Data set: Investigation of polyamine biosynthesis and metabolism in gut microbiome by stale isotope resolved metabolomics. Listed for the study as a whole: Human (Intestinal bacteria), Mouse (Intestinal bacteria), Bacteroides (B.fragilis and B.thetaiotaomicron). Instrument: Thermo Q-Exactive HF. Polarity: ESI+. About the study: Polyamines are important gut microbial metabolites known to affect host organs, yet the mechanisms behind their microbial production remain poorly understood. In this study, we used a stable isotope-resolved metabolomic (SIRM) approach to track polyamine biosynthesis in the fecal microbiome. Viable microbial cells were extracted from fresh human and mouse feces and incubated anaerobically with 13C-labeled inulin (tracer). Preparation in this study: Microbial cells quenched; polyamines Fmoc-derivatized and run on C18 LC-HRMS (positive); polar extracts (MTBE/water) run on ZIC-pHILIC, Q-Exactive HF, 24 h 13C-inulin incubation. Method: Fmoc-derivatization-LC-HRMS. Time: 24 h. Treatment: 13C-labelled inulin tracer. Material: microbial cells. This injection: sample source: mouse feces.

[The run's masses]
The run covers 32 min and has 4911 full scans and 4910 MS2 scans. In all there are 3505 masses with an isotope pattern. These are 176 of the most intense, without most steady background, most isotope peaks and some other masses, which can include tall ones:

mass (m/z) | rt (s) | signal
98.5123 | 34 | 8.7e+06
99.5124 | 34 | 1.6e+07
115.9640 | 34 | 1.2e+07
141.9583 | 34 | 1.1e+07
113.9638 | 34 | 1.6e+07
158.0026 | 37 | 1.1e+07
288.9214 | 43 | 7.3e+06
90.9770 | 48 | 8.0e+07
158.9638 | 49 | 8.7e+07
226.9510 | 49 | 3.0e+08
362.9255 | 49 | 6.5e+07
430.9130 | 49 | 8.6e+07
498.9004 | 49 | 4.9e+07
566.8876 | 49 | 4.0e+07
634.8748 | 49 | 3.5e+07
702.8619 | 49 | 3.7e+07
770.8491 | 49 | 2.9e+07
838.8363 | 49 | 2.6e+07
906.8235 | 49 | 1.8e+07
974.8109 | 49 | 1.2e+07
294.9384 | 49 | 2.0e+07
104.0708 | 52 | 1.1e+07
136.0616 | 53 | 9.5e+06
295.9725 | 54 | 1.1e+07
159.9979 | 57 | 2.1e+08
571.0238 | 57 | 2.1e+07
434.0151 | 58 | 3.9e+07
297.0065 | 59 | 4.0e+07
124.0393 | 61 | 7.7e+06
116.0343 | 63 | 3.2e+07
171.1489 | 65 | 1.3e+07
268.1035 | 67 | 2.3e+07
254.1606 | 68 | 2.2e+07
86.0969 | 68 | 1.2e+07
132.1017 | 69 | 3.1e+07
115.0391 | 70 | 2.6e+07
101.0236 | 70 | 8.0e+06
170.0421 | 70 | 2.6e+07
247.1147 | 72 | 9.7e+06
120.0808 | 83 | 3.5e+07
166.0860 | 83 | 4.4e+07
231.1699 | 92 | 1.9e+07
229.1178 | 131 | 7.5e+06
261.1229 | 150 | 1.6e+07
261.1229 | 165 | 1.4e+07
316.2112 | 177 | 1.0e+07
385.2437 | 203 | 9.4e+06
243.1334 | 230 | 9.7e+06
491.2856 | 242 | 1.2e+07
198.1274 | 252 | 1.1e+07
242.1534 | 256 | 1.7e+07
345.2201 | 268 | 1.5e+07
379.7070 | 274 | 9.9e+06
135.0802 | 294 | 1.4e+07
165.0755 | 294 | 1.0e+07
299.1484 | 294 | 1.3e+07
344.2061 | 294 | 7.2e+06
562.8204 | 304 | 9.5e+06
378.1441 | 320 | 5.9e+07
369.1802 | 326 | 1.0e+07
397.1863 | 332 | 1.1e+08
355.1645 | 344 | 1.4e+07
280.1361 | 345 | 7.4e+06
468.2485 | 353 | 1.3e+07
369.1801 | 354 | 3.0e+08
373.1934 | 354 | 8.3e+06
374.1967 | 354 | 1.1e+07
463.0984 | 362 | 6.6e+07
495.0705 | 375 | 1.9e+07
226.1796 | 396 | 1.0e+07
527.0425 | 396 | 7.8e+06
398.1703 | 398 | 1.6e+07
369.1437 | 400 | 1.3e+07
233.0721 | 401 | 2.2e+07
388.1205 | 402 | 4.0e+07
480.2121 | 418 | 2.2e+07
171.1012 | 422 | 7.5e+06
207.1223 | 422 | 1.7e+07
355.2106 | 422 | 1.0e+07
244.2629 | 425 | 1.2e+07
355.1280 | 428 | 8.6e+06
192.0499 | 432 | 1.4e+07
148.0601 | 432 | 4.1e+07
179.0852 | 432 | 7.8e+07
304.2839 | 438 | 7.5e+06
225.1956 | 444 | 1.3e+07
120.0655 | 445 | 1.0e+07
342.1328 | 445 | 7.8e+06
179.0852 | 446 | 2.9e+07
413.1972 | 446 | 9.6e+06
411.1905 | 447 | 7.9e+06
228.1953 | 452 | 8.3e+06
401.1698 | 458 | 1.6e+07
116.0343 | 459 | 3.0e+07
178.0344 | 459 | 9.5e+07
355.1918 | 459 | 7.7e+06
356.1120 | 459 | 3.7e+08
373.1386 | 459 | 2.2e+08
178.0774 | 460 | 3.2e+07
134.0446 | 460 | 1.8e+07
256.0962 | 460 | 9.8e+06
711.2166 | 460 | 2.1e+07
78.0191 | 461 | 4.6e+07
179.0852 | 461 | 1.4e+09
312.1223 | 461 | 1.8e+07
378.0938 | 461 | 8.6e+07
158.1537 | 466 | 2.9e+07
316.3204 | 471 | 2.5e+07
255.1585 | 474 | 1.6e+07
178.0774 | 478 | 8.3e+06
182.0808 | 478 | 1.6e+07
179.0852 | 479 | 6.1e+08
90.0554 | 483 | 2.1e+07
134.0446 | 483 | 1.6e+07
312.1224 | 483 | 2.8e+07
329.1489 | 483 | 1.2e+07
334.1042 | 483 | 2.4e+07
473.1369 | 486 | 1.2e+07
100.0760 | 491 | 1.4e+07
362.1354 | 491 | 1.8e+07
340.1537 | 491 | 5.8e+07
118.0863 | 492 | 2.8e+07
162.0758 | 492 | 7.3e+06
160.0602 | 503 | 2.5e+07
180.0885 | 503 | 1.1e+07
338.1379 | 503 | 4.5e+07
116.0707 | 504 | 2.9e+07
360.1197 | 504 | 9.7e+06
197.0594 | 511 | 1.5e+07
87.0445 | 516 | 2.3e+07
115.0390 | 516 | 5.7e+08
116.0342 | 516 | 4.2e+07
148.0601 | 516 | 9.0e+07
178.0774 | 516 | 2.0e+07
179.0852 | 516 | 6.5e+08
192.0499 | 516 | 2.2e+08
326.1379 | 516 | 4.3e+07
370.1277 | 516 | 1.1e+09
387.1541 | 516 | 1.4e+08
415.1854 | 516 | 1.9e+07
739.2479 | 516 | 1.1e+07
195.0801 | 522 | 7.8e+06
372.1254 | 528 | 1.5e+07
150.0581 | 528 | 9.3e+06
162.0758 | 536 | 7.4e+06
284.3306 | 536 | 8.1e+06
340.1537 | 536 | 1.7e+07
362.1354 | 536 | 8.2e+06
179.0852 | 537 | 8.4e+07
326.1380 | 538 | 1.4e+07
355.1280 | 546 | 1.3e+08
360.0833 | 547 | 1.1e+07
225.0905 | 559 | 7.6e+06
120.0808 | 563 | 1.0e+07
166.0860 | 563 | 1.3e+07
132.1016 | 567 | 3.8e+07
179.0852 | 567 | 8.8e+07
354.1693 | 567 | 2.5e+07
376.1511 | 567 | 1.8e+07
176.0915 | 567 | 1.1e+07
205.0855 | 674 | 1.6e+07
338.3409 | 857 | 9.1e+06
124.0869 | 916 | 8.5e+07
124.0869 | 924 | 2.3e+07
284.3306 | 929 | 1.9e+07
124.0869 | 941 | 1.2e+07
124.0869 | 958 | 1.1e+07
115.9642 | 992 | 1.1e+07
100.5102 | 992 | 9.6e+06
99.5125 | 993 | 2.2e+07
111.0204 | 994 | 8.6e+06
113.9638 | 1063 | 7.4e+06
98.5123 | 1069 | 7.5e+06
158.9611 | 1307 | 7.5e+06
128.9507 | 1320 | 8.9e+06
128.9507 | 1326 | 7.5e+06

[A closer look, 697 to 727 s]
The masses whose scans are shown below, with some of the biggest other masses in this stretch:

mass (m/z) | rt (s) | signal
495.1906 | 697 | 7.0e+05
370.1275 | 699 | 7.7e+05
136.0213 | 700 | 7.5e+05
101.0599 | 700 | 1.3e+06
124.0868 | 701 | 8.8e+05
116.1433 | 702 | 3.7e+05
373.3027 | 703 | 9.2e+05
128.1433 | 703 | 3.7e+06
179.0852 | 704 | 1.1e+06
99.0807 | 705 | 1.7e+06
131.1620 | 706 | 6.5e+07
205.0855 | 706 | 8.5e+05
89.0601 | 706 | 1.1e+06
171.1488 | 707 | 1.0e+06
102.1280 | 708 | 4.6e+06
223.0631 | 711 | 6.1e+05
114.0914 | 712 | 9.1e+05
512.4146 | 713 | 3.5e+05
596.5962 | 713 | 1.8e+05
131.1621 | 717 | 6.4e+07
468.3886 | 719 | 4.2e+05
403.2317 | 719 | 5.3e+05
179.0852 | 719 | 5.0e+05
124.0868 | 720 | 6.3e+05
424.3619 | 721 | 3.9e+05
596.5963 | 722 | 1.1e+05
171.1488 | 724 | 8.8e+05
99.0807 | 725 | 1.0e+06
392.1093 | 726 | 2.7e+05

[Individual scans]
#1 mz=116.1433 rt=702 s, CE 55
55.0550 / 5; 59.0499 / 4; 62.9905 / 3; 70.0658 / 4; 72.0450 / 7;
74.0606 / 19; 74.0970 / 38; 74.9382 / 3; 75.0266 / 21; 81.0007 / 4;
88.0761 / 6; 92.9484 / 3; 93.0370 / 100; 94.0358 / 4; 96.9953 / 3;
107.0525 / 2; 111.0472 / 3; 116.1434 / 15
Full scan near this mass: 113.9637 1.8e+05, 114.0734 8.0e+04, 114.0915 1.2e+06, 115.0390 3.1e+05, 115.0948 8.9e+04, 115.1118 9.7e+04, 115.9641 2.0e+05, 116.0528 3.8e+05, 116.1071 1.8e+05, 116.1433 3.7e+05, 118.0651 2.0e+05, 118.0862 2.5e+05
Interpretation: C7H18N+; most likely C7H17N as [M+H]+. No structure assigned. Some main peaks are unassigned, so the spectrum may be mixed. The spectrum may be mixed.

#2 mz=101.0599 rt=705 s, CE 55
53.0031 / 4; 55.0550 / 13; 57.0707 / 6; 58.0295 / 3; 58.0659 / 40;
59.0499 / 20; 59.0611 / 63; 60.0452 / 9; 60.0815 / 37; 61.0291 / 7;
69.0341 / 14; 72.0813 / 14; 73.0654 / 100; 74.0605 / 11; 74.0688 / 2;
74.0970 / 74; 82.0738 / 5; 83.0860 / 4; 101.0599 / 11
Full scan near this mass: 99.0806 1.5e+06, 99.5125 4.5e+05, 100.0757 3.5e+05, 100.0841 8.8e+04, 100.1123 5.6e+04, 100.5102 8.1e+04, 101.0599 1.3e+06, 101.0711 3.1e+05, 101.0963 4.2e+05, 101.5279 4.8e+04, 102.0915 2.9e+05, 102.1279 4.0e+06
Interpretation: Tentative composition C5H9O2+. Some main peaks are unassigned, so the spectrum may be mixed.

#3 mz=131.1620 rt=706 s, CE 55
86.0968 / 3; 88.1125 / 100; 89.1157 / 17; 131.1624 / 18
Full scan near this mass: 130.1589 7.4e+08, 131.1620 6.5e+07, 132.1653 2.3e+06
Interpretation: Ion formula C8H20N+; adduct and structure open. What was isolated is the M+1 isotope of that ion.

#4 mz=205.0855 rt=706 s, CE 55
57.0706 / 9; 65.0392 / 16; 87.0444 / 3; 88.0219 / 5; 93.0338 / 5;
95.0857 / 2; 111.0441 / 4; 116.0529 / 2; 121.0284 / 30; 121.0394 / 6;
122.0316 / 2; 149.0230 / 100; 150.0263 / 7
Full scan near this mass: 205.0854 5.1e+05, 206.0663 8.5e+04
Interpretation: Likely Monobutyl phthalate, CCCCOC(=O)c1ccccc1C(=O)O or a close isomer (C12H14O4, [M+H-H2O]+).
Annotated peaks: 57.0706 C4H9+ | 65.0392 C5H5+ | 93.0338 C6H5O+ | 121.0284 C7H5O2+ | 149.0230 C8H5O3+
Candidates for C12H14O4 [M+H-H2O]+, with the chance of each: Monobutyl phthalate, CCCCOC(=O)c1ccccc1C(=O)O (0.45) | none of these (0.55)

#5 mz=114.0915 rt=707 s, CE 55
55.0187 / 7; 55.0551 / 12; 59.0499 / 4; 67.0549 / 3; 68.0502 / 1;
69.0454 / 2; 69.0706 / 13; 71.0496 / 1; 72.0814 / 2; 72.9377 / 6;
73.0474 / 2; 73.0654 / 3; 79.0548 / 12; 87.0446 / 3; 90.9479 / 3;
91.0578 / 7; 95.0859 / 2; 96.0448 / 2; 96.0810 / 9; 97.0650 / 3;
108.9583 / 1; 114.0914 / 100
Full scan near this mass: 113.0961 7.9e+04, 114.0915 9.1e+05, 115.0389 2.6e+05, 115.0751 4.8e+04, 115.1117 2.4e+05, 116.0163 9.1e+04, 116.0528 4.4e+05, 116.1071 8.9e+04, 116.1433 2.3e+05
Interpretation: [M+H]+ of C6H11NO; best candidate, uncertain: Caprolactam, OC1=NCCCCC1.
Annotated peaks: 55.0187 C3H3O+ | 55.0551 C4H7+ | 59.0499 C3H7O+ | 67.0549 C5H7+ | 68.0502 C4H6N+ | 69.0706 C5H9+ | 71.0496 C4H7O+ | 72.0814 C4H10N+ | 73.0654 C4H9O+ | 79.0548 C6H7+ | 96.0810 C6H10N+ | 97.0650 C6H9O+ | 114.0914 C6H12NO+ precursor
Candidates for C6H11NO [M+H]+, with the chance of each: Caprolactam, OC1=NCCCCC1 (0.68) | Cyclohexanone oxime, ON=C1CCCCC1 (0.07) | none of these (0.25)

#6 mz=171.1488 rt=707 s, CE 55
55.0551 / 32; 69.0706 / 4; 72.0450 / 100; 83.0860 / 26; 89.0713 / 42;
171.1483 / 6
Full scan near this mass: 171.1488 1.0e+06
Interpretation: C9H19N2O+; most likely C9H18N2O as [M+H]+. No structure assigned.
Annotated peaks: 55.0551 C4H7+ | 69.0706 C5H9+ | 72.0450 C3H6NO+ | 83.0860 C6H11+ | 89.0713 C3H9N2O+ | 171.1483 C9H19N2O+ precursor
Candidates for C9H18N2O [M+H]+, with the chance of each: 3-Cyclohexyl-1,1-dimethylurea, CN(C)C(=O)NC1CCCCC1 (0.27) | none of these (0.73)

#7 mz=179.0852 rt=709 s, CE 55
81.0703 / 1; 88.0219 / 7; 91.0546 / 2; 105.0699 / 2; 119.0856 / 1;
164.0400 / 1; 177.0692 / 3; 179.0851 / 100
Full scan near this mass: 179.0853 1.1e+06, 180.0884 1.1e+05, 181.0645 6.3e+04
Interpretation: Tentative composition C14H11+.

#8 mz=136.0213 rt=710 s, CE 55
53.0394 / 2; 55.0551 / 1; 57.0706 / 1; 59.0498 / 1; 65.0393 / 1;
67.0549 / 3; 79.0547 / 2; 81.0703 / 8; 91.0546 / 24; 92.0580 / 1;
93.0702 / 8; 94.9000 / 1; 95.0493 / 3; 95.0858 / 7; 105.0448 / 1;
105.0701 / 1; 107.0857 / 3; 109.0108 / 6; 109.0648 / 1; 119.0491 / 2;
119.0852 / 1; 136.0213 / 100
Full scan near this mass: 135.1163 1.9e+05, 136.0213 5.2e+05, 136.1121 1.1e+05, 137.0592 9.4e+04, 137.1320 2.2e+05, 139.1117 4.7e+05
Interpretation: Tentative composition C7H6NS+.

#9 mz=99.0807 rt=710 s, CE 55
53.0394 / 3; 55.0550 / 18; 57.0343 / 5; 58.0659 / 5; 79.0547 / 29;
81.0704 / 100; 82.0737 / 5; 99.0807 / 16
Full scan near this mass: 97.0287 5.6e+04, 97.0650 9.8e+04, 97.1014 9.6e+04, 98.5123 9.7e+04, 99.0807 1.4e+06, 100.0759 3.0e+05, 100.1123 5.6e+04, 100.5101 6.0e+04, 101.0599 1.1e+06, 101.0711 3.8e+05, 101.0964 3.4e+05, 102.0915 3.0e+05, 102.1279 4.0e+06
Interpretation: C6H11O+; most likely C6H10O as [M+H]+. No structure assigned.
Annotated peaks: 55.0550 C4H7+ | 57.0343 C3H5O+ | 81.0704 C6H9+ | 99.0807 C6H11O+ precursor
Candidates for C6H10O [M+H]+, with the chance of each: Cyclohexanone, O=C1CCCCC1 (0.25) | 3-methylcyclopentanone, CC1CCC(=O)C1 (0.08) | 4-hexen-3-one, CC=CC(=O)CC (0.07) | none of these (0.60)

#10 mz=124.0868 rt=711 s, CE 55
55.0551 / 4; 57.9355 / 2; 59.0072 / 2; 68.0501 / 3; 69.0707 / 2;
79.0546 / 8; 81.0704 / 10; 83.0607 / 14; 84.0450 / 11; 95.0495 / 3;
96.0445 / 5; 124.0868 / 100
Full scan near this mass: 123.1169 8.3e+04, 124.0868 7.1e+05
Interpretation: Ion formula C6H10N3+; adduct and structure open.

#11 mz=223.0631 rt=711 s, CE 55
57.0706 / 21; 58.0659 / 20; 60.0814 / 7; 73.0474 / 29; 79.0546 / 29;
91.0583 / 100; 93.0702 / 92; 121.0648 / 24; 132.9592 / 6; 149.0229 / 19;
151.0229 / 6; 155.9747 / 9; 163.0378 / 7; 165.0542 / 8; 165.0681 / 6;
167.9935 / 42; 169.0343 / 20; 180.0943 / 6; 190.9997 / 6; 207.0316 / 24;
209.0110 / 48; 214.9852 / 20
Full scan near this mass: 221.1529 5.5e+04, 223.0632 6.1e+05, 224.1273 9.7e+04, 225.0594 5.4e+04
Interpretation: Small ions: 121.0648 C8H9O+, 93.0702 C7H9+, 79.0546 C6H7+. No formula scored well. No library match.

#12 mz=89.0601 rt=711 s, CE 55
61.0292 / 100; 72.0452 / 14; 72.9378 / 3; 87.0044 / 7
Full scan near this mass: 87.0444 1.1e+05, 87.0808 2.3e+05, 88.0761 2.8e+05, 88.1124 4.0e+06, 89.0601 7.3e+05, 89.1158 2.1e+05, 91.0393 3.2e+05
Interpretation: C4H9O2+; most likely C4H8O2 as [M+H]+. No structure assigned.
Annotated peaks: 61.0292 C2H5O2+
Candidates for C4H8O2 [M+H]+, with the chance of each: Ethyl acetate, CCOC(C)=O (0.24) | 2-methyloxetan-2-ol, CC1(O)CCO1 (0.05) | 2-methoxy-3-methyloxirane, COC1OC1C (0.04) | none of these (0.67)

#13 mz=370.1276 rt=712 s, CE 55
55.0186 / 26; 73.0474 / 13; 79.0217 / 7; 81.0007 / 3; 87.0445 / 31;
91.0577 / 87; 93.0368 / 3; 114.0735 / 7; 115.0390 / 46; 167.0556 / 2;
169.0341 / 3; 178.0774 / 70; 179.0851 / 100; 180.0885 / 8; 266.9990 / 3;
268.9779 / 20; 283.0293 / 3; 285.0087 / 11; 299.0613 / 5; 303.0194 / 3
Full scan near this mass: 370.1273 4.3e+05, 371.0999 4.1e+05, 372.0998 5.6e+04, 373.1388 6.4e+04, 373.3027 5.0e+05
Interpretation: Small ions: 115.0390 C5H7O3+, 87.0445 C4H7O2+. No formula scored well. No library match.

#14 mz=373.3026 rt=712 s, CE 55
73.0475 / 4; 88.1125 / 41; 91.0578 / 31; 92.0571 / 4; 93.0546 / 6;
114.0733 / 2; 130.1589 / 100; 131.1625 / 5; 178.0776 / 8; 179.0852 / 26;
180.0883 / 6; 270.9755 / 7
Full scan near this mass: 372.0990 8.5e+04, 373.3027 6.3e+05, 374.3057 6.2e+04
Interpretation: Small ions: 130.1589 C8H20N+, 93.0546 C3H9O3+, 88.1125 C5H14N+. No formula scored well. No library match.

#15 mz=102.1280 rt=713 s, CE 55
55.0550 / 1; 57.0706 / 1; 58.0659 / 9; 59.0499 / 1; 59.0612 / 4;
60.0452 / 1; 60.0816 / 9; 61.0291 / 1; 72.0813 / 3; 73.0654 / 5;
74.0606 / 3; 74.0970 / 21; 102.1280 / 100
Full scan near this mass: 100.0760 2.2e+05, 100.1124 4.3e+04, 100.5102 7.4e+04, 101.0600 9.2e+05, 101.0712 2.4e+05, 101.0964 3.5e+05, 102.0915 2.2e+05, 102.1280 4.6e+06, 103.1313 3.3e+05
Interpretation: Tentative composition C6H16N+.
Annotated peaks: 58.0659 C3H8N+ | 60.0816 C3H10N+ | 72.0813 C4H10N+ | 74.0970 C4H12N+ | 102.1280 C6H16N+ precursor
Candidates for C6H15N [M+H]+, with the chance of each: Triethylamine, CCN(CC)CC (0.37) | none of these (0.63)

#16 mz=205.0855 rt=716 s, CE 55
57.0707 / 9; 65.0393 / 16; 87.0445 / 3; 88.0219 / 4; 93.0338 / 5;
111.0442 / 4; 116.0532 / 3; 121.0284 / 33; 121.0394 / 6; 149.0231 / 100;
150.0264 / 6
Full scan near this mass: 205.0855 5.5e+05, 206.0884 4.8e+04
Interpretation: Likely Monobutyl phthalate, CCCCOC(=O)c1ccccc1C(=O)O or a close isomer (C12H14O4, [M+H-H2O]+).
Annotated peaks: 57.0707 C4H9+ | 65.0393 C5H5+ | 93.0338 C6H5O+ | 111.0442 C6H7O2+ | 121.0284 C7H5O2+ | 149.0231 C8H5O3+
Candidates for C12H14O4 [M+H-H2O]+, with the chance of each: Monobutyl phthalate, CCCCOC(=O)c1ccccc1C(=O)O (0.45) | none of these (0.55)

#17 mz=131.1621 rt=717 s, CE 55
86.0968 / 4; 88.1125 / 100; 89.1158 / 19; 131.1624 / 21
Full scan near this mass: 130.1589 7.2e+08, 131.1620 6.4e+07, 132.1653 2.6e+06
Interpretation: Ion formula C8H20N+; adduct and structure open. Class: Organonitrogen compounds. What was isolated is the M+1 isotope of that ion.

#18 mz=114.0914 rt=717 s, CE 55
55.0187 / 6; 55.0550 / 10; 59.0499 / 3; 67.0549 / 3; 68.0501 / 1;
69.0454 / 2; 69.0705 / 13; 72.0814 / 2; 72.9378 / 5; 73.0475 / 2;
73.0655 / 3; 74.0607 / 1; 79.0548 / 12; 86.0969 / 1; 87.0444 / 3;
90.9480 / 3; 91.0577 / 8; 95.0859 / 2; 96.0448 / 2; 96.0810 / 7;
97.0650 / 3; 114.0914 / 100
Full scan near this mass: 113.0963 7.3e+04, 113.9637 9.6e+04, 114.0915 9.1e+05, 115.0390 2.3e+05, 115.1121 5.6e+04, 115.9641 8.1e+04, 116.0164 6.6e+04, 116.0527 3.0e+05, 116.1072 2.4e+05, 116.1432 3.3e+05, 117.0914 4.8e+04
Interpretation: C6H12NO+; most likely C6H11NO as [M+H]+. No structure assigned.
Annotated peaks: 55.0187 C3H3O+ | 55.0550 C4H7+ | 59.0499 C3H7O+ | 67.0549 C5H7+ | 68.0501 C4H6N+ | 69.0705 C5H9+ | 72.0814 C4H10N+ | 73.0655 C4H9O+ | 74.0607 C3H8NO+ | 79.0548 C6H7+ | 86.0969 C5H12N+ | 96.0810 C6H10N+ | 97.0650 C6H9O+ | 114.0914 C6H12NO+ precursor
Candidates for C6H11NO [M+H]+, with the chance of each: Caprolactam, OC1=NCCCCC1 (0.29) | none of these (0.71)

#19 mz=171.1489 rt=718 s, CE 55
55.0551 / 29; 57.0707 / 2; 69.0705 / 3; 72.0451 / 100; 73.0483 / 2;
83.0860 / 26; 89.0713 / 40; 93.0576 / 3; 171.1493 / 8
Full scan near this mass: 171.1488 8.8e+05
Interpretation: C9H19N2O+; most likely C9H18N2O as [M+H]+. No structure assigned.
Annotated peaks: 55.0551 C4H7+ | 72.0451 C3H6NO+ | 83.0860 C6H11+ | 89.0713 C3H9N2O+ | 171.1493 C9H19N2O+ precursor
Candidates for C9H18N2O [M+H]+, with the chance of each: 3-Cyclohexyl-1,1-dimethylurea, CN(C)C(=O)NC1CCCCC1 (0.27) | none of these (0.73)

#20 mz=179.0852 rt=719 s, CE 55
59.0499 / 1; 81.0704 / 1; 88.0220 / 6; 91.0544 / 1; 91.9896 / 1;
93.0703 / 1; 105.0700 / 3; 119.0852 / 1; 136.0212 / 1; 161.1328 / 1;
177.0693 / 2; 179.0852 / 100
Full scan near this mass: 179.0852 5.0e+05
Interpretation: Ion formula C14H11+; adduct and structure open.

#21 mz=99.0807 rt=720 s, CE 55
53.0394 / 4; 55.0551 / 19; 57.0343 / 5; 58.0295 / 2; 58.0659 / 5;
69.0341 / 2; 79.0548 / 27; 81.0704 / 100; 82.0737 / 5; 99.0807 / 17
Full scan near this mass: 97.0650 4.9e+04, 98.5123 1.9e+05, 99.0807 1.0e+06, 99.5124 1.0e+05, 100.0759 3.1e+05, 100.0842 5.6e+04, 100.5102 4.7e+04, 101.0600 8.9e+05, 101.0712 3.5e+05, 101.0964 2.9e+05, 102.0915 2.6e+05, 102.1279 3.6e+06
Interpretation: C6H11O+; most likely C6H10O as [M+H]+. No structure assigned.
Annotated peaks: 55.0551 C4H7+ | 57.0343 C3H5O+ | 81.0704 C6H9+ | 99.0807 C6H11O+ precursor
Candidates for C6H10O [M+H]+, with the chance of each: Cyclohexanone, O=C1CCCCC1 (0.25) | 3-methylcyclopentanone, CC1CCC(=O)C1 (0.08) | 4-hexen-3-one, CC=CC(=O)CC (0.07) | none of these (0.60)

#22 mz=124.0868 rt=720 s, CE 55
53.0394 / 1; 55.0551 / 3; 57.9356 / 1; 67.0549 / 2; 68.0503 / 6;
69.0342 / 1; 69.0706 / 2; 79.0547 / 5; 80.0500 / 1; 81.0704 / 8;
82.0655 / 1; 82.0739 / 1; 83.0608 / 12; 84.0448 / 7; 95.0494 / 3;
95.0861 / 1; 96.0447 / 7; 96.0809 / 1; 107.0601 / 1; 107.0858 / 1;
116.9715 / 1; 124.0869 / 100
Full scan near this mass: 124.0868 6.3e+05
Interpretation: Tentative composition C6H10N3+.

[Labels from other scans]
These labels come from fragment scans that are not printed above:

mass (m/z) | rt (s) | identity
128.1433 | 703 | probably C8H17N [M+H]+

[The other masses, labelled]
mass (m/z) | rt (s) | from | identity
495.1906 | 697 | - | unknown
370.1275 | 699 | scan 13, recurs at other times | unknown (perhaps background, or a peak's tail)
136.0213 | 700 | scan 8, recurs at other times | tentatively C7H6NS+ (perhaps background, or a peak's tail)
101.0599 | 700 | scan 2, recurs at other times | tentatively C5H9O2+ (the spectrum may be mixed) (perhaps background, or a peak's tail)
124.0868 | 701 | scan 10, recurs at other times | probably C6H10N3+ (perhaps background, or a peak's tail)
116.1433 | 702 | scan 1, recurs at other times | probably C7H17N [M+H]+ (the spectrum may be mixed) (perhaps background, or a peak's tail)
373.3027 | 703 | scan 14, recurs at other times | unknown (perhaps background, or a peak's tail)
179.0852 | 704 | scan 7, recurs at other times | tentatively C14H11+ (perhaps background, or a peak's tail)
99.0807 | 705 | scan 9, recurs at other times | probably C6H10O [M+H]+ (perhaps background, or a peak's tail)
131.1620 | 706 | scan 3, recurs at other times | perhaps an isotope peak of C8H20N+ (perhaps background, or a peak's tail)
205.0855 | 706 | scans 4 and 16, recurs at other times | likely Monobutyl phthalate or an isomer, C12H14O4 [M+H-H2O]+, usually a lab contaminant (perhaps background, or a peak's tail)
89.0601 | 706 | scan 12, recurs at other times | probably C4H8O2 [M+H]+ (perhaps background, or a peak's tail)
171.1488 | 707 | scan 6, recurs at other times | probably C9H18N2O [M+H]+ (perhaps background, or a peak's tail)
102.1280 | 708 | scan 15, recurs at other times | tentatively C6H16N+ (perhaps background, or a peak's tail)
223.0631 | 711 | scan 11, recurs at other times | unknown (perhaps background, or a peak's tail)
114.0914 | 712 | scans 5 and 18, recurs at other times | tentatively Caprolactam, C6H11NO [M+H]+, usually a lab contaminant (perhaps background, or a peak's tail)
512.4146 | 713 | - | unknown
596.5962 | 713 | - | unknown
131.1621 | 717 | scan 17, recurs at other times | perhaps an isotope peak of C8H20N+ (perhaps background, or a peak's tail)
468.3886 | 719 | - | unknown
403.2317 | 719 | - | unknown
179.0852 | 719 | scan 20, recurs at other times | probably C14H11+ (perhaps background, or a peak's tail)
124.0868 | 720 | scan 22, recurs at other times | tentatively C6H10N3+ (perhaps background, or a peak's tail)
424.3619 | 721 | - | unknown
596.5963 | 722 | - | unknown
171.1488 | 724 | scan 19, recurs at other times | probably C9H18N2O [M+H]+ (perhaps background, or a peak's tail)
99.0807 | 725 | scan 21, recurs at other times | probably C6H10O [M+H]+ (perhaps background, or a peak's tail)
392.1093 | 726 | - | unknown